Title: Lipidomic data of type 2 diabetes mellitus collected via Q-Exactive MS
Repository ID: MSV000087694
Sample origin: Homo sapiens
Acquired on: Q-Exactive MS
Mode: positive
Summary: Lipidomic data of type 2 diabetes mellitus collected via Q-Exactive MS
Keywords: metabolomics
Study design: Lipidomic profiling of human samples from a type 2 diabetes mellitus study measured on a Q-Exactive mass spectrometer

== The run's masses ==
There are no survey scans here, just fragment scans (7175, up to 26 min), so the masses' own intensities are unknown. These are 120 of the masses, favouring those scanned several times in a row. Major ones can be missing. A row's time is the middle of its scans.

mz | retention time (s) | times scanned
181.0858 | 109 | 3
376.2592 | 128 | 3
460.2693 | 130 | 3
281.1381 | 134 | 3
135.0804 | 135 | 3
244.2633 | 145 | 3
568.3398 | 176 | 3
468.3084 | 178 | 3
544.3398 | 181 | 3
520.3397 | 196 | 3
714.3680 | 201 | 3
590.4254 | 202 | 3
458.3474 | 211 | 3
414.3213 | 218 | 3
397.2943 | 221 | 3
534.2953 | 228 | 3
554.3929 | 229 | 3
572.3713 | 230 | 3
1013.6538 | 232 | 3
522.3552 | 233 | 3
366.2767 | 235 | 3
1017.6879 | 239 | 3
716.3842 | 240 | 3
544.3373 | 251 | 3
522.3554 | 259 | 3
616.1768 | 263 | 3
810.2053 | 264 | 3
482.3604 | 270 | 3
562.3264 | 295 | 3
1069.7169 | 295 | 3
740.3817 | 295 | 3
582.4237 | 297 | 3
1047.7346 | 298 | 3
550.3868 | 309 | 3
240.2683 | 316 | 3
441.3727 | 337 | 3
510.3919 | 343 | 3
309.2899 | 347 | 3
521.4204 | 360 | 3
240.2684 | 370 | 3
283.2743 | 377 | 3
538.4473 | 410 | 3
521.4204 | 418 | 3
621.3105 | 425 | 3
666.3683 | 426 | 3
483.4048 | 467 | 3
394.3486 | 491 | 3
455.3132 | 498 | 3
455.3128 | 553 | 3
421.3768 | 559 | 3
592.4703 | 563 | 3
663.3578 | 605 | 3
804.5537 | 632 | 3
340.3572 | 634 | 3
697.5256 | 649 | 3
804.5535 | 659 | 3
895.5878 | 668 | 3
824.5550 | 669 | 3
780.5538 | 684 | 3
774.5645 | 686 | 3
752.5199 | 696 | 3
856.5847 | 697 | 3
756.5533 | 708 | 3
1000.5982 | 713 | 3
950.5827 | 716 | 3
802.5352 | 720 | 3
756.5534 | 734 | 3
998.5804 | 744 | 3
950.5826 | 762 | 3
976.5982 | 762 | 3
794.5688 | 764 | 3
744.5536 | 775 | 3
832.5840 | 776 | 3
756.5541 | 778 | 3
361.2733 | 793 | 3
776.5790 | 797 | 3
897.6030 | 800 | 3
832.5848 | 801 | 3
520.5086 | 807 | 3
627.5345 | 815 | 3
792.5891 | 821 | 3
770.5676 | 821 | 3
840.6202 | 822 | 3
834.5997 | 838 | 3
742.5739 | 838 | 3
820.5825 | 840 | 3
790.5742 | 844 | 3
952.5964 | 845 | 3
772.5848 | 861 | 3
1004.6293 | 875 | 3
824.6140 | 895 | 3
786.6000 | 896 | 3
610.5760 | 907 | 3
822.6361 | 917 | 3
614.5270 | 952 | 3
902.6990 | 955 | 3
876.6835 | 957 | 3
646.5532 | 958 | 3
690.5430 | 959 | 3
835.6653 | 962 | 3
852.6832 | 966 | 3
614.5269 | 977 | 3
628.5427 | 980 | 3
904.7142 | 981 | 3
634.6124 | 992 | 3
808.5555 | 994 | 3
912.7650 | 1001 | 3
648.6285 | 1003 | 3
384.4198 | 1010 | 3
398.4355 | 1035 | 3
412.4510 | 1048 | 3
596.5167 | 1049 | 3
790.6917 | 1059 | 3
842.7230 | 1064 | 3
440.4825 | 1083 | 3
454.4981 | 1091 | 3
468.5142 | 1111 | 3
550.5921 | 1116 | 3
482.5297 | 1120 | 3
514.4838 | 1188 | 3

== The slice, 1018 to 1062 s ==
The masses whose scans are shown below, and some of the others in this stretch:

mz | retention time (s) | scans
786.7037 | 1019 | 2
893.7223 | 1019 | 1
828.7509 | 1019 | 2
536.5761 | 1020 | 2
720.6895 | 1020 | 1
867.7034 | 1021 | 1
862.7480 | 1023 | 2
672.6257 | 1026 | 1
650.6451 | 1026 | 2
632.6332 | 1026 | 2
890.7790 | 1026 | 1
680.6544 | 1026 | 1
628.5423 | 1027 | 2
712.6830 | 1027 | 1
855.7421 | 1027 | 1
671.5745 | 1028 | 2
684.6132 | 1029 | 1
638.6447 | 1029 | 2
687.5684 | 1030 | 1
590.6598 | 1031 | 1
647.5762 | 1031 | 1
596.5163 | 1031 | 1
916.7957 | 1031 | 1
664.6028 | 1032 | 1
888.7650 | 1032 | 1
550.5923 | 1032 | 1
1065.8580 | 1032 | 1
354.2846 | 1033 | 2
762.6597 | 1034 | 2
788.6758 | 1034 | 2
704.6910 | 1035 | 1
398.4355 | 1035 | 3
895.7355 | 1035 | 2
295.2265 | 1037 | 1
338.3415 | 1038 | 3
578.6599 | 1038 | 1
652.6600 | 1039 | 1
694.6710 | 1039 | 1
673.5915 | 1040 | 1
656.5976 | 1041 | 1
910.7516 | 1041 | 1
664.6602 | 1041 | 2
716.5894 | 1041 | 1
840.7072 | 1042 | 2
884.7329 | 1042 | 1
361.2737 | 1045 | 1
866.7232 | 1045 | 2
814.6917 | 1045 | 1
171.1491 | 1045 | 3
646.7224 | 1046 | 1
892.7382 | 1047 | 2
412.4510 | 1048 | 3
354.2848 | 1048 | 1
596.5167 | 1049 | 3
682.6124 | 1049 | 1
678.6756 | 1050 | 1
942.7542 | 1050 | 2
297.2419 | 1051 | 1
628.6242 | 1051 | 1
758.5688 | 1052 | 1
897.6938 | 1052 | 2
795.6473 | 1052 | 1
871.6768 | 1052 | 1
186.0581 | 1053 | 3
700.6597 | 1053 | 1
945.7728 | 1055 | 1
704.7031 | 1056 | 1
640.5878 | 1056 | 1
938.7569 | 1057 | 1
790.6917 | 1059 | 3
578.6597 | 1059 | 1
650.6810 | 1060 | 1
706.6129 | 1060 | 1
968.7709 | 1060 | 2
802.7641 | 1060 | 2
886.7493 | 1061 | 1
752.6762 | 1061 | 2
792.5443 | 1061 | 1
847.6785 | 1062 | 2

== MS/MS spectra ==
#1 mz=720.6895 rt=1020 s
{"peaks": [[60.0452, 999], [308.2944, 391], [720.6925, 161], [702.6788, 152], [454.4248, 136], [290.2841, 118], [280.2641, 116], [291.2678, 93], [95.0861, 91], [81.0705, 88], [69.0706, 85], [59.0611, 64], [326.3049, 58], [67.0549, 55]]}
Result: By mass alone: 95.0861 C7H11+, 81.0705 C6H9+, 69.0706 C5H9+, 67.0549 C5H7+.

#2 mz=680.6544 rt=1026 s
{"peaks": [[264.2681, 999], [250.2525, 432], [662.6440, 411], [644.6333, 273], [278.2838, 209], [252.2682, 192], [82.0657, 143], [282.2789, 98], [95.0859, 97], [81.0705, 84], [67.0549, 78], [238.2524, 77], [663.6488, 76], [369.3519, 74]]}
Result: Assigned ions: 369.3519 C27H45+, 95.0859 C7H11+, 82.0657 C5H8N+, 81.0705 C6H9+, 67.0549 C5H7+. The ion is C43H86NO4+.

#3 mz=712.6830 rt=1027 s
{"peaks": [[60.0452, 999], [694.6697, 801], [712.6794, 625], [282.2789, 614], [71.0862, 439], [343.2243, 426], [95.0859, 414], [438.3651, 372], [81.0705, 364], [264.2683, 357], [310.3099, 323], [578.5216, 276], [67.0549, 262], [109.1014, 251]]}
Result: Fragments: 71.0862 C5H11+, 60.0452 C2H6NO+. Ion C44H90NO5+, likely [M+H]+ of C44H89NO5; structure open. Estimated probability 0.93. Likely class: Sphingolipids.

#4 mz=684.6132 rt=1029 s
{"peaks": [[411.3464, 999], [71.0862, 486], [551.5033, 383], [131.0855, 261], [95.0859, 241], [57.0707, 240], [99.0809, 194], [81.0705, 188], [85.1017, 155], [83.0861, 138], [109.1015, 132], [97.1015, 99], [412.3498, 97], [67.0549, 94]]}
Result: Fragment formulas: 551.5033 C35H67O4+, 71.0862 C5H11+. Lipid: TG 38:0 (C41H78O6, [M+NH4]+).

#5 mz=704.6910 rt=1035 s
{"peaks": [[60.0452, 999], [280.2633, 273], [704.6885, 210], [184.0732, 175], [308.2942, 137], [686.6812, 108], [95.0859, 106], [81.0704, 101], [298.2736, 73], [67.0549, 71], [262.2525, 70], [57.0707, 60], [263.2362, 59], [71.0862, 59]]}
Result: Losses from the precursor: H2O to 686.6812. By mass alone: 95.0859 C7H11+, 81.0704 C6H9+, 71.0862 C5H11+, 67.0549 C5H7+.

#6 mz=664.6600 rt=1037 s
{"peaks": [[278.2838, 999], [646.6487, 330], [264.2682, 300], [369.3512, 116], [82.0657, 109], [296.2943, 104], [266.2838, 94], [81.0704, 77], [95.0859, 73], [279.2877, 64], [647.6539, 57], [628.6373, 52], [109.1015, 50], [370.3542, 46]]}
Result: Fragments: 82.0657 C5H8N+, 81.0704 C6H9+. [M+H]+ of Cer 43:1;O2, C43H85NO3 (rule-based lipid annotation).

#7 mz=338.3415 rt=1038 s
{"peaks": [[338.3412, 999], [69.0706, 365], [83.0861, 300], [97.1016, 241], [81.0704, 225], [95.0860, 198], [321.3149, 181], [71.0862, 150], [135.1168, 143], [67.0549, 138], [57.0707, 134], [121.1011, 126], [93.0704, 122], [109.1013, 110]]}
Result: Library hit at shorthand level: FA 22:1 amide | C22H43NO | [M+H]+. The chain is known only by its carbons and double bonds. Class: fatty acid amide.

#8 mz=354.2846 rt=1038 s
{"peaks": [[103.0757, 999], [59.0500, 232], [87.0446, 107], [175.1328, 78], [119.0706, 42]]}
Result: Ion C17H40NO6+, likely [M+NH4]+ of C17H36O6; structure open. Estimated probability 0.95. Likely class: Organooxygen compounds.
Ranked candidates for C17H36O6 [M+NH4]+:
- CCCCOCCOCCOCOCCOCCOCCCC (42%)
- other (58%)

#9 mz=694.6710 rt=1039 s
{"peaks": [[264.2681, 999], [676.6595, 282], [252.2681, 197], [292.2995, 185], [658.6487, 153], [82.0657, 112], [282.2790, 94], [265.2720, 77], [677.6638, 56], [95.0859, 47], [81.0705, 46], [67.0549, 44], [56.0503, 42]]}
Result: Peaks explained: 282.2790 C18H36NO+, 82.0657 C5H8N+. The ion is C44H88NO4+.

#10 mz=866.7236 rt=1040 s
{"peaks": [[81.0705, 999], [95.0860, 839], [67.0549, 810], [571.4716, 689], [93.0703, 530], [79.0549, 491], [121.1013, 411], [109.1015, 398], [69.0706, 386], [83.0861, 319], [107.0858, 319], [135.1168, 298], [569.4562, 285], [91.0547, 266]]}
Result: triacylglycerol; TG 52:7; C55H92O6; [M+NH4]+.

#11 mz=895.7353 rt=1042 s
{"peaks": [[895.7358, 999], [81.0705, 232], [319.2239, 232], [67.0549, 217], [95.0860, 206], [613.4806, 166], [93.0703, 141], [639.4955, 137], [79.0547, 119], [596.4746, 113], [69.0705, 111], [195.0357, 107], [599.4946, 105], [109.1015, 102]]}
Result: Best ion formula, uncertain: C55H100NaO7+.

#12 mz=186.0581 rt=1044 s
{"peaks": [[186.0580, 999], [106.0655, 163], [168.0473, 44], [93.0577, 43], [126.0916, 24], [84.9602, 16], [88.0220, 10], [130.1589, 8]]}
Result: Assigned ions: 168.0473 C8H10NOS+, 126.0916 C7H12NO+, 106.0655 C7H8N+, 88.0220 C3H6NS+. Best ion formula, uncertain: C8H12NO2S+. Estimated probability 0.62.

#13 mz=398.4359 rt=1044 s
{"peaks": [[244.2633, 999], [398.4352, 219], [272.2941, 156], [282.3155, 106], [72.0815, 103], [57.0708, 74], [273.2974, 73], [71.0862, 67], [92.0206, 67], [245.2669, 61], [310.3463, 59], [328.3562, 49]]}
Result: The ion is C26H56NO+. Estimated probability 0.98.

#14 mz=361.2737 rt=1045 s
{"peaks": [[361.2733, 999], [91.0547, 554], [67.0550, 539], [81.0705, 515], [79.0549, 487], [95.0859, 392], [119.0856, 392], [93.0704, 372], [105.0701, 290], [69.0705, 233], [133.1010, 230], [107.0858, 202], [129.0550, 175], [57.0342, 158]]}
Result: The ion is C23H37O3+. Estimated probability 1.00.

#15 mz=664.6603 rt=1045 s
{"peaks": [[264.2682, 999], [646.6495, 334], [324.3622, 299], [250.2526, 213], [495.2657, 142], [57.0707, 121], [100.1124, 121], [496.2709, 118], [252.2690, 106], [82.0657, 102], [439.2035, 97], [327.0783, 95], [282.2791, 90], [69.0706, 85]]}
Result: ceramide; Cer 18:1;O2/25:0; C43H85NO3; [M+H]+.

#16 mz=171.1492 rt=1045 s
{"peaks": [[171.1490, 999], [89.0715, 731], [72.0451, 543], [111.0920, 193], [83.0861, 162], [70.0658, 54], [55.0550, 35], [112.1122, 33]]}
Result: Ion C9H19N2O+, likely [M+H]+ of C9H18N2O; structure open. Estimated probability 0.92.
Ranked candidates for C9H18N2O [M+H]+:
- 3-Cyclohexyl-1,1-dimethylurea, CN(C)C(=O)NC1CCCCC1 (28%)
- other (72%)

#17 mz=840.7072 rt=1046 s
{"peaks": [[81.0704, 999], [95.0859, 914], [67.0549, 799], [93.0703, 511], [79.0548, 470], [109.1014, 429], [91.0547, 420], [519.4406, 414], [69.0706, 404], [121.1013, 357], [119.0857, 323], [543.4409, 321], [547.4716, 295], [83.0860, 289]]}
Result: triacylglycerol; TG 50:6; C53H90O6; [M+NH4]+.

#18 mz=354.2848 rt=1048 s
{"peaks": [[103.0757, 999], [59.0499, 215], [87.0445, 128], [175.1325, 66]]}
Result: Ion C17H40NO6+, likely [M+NH4]+ of C17H36O6; structure open. Estimated probability 0.95. Likely class: Organooxygen compounds.
Ranked candidates for C17H36O6 [M+NH4]+:
- CCCCOCCOCCOCOCCOCCOCCCC (42%)
- other (58%)

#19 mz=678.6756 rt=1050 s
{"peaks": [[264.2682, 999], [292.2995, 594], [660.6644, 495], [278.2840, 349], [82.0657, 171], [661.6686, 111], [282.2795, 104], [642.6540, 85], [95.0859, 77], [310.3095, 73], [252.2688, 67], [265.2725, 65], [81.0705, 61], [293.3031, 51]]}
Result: [M+H]+ of Cer 44:1;O2, C44H87NO3 (rule-based lipid annotation).

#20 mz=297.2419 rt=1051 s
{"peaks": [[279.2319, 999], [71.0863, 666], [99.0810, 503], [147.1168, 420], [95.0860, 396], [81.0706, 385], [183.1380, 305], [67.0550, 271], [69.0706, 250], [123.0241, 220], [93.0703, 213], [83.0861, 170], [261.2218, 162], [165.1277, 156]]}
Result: Peaks explained: 279.2319 C18H31O2+, 147.1168 C11H15+, 99.0810 C6H11O+, 71.0863 C5H11+. The ion is C18H33O3+. Estimated probability 1.00.

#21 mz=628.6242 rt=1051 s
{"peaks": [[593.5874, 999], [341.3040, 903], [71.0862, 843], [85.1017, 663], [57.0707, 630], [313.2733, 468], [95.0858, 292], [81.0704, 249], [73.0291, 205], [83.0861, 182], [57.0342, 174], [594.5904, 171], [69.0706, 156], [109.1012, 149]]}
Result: Assigned ions: 593.5874 C39H77O3+, 85.1017 C6H13+, 71.0862 C5H11+, 57.0707 C4H9+. Ion C39H82NO4+, likely [M+NH4]+ of C39H78O4; structure open. Estimated probability 0.97. Likely class: Glycerolipids.

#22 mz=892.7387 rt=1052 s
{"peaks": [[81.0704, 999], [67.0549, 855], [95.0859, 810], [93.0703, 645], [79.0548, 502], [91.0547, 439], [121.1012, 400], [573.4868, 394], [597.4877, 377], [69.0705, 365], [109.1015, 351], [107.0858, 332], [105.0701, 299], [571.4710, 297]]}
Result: [M+NH4]+ of TG 54:8, C57H94O6 (rule-based lipid annotation).

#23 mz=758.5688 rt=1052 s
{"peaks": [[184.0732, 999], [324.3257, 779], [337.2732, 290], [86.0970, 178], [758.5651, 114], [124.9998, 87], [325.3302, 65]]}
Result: Fragments are those of a phosphatidylcholine. Mass fits PC 34:2, C42H80NO8P, as [M+H]+.

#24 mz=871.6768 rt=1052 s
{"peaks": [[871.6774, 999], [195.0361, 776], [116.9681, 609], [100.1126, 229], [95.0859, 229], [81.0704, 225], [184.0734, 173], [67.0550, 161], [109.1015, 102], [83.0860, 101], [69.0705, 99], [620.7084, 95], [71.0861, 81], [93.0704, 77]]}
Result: Best ion formula, uncertain: C55H92NaO6+.

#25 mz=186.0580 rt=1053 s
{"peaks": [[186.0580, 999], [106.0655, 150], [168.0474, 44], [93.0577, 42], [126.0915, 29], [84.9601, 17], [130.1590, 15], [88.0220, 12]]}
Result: Losses from the precursor: H2O to 168.0474. Fragment formulas: 168.0474 C8H10NOS+, 126.0915 C7H12NO+, 106.0655 C7H8N+. Best ion formula, uncertain: C8H12NO2S+. Estimated probability 0.62.

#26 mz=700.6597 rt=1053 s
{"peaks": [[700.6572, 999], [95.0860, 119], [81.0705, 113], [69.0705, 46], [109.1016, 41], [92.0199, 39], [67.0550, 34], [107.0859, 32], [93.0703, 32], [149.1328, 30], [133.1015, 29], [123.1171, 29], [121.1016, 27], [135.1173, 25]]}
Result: Appears at about the same time as scan 19, and together they fit one molecule, C44H87NO3, as [M+H]+ there and [M+Na]+ here. Tentatively the lipid Cer 44:1;O2 (C44H87NO3, [M+Na]+). Another ion of the same compound would help confirm this. Estimated probability 0.69.

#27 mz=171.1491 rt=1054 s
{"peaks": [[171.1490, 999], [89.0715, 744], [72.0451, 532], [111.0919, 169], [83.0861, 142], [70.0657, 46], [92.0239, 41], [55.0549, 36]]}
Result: Ion C9H19N2O+, likely [M+H]+ of C9H18N2O; structure open. Estimated probability 0.92.
Ranked candidates for C9H18N2O [M+H]+:
- 3-Cyclohexyl-1,1-dimethylurea, CN(C)C(=O)NC1CCCCC1 (28%)
- other (72%)

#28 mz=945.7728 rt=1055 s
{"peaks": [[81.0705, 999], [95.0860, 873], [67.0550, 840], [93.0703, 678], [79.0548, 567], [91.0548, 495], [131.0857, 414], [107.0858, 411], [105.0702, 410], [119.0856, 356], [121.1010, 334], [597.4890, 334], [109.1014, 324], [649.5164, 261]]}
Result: Best ion formula, uncertain: C61H102NO6+.

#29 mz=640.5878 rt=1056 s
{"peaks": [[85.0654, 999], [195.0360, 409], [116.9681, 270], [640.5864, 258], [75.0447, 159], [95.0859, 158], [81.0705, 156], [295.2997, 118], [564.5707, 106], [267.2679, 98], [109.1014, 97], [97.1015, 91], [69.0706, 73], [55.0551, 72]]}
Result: Best ion formula, uncertain: C39H78NO5+. Estimated probability 0.59.

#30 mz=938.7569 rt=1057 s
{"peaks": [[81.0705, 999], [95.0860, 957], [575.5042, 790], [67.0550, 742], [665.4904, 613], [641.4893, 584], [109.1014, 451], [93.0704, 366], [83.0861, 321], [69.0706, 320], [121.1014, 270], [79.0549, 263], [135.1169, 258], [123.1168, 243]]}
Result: By mass alone: 109.1014 C8H13+, 95.0860 C7H11+, 93.0704 C7H9+, 83.0861 C6H11+, 81.0705 C6H9+. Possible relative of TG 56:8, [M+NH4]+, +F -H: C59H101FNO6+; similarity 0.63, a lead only.

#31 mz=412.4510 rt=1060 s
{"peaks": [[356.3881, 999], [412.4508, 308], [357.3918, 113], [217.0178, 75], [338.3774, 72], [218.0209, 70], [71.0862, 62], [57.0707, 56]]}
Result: Peaks explained: 71.0862 C5H11+, 57.0707 C4H9+. The ion is C27H58NO+.

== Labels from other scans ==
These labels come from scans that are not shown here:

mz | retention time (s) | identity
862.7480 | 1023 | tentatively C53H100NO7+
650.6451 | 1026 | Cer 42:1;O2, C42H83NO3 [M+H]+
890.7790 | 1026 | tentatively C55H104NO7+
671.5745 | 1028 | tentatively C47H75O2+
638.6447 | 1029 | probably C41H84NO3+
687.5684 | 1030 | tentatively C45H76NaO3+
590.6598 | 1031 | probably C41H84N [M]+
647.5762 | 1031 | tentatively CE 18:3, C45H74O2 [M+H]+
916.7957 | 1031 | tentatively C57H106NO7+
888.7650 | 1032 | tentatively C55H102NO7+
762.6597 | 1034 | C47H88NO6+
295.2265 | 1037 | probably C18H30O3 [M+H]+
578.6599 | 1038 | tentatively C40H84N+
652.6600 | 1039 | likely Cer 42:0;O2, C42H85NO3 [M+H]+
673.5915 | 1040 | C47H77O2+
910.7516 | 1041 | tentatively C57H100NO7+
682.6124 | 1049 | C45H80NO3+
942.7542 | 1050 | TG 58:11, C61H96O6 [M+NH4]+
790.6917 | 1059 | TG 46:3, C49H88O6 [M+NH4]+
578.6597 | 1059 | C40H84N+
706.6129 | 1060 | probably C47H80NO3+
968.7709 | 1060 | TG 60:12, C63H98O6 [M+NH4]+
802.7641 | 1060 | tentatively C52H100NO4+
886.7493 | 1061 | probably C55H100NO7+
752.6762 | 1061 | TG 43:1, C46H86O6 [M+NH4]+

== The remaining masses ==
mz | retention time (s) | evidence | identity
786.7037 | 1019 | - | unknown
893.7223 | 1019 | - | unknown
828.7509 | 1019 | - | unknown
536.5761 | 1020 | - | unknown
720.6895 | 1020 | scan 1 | unknown
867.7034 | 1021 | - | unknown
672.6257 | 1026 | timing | probably [M+Na]+ of the molecule that gives 650.6451 (Cer 42:1;O2)
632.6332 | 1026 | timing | probably [M+H-H2O]+ of the molecule that gives 650.6451 (Cer 42:1;O2)
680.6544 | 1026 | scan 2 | probably C43H86NO4+
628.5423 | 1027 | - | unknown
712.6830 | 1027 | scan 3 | probably C44H89NO5 [M+H]+
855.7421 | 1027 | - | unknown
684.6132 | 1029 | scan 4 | TG 38:0, C41H78O6 [M+NH4]+
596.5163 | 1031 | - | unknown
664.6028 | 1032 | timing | probably [M+NH4]+ of the molecule that gives 647.5762 (tentatively CE 18:3)
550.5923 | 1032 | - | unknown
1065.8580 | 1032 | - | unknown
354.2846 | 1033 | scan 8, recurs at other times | probably C17H36O6 [M+NH4]+ (perhaps background, or a peak's tail)
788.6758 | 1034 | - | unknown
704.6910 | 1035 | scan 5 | unknown
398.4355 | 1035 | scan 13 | C26H56NO+
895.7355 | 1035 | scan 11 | tentatively C55H100NaO7+
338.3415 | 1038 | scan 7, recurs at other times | putatively FA 22:1 amide, C22H43NO [M+H]+, usually a lab contaminant (perhaps background, or a peak's tail)
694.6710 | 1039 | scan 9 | probably C44H88NO4+
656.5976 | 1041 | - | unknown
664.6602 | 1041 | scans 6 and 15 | Cer 43:1;O2, C43H85NO3 [M+H]+
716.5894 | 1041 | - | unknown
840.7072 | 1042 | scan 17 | TG 50:6, C53H90O6 [M+NH4]+
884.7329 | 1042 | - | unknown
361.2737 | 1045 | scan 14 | C23H37O3+
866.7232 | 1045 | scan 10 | TG 52:7, C55H92O6 [M+NH4]+
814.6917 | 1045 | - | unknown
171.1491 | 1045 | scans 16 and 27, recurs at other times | probably C9H18N2O [M+H]+ (perhaps background, or a peak's tail)
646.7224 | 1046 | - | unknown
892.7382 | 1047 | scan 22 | TG 54:8, C57H94O6 [M+NH4]+
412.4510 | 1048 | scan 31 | probably C27H58NO+
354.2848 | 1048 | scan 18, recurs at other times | probably C17H36O6 [M+NH4]+ (perhaps background, or a peak's tail)
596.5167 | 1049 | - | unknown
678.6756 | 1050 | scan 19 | Cer 44:1;O2, C44H87NO3 [M+H]+
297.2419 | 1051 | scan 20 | C18H33O3+
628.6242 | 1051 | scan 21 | probably C39H78O4 [M+NH4]+
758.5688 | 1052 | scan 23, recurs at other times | PC 34:2, C42H80NO8P [M+H]+ (perhaps background, or a peak's tail)
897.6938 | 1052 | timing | probably [M+Na]+ of the molecule that gives 892.7382 (TG 54:8)
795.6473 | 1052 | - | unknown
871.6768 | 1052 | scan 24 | tentatively C55H92NaO6+
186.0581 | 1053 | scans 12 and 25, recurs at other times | tentatively C8H12NO2S+ (perhaps background, or a peak's tail)
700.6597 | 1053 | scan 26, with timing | probably [M+Na]+ of the molecule that gives 678.6756 (Cer 44:1;O2)
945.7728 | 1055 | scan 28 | perhaps an isotope peak of C61H102NO6+
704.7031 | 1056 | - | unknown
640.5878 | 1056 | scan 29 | tentatively C39H78NO5+
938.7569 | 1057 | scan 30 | unknown
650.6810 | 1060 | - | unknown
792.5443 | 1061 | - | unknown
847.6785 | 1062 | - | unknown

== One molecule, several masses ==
- At 1026 s, 3 masses probably come from one molecule, Cer 42:1;O2 (C42H83NO3): 650.6451 [M+H]+, 672.6257 [M+Na]+ and 632.6332 [M+H-H2O]+.
- At 1031 s, 2 masses probably come from one molecule, tentatively CE 18:3 (C45H74O2): 647.5762 [M+H]+ and 664.6028 [M+NH4]+.
- At 1047 s, 2 masses probably come from one molecule, TG 54:8 (C57H94O6): 892.7382 [M+NH4]+ and 897.6938 [M+Na]+.
- At 1050 s, 2 masses probably come from one molecule, Cer 44:1;O2 (C44H87NO3): 678.6756 [M+H]+ and 700.6597 [M+Na]+.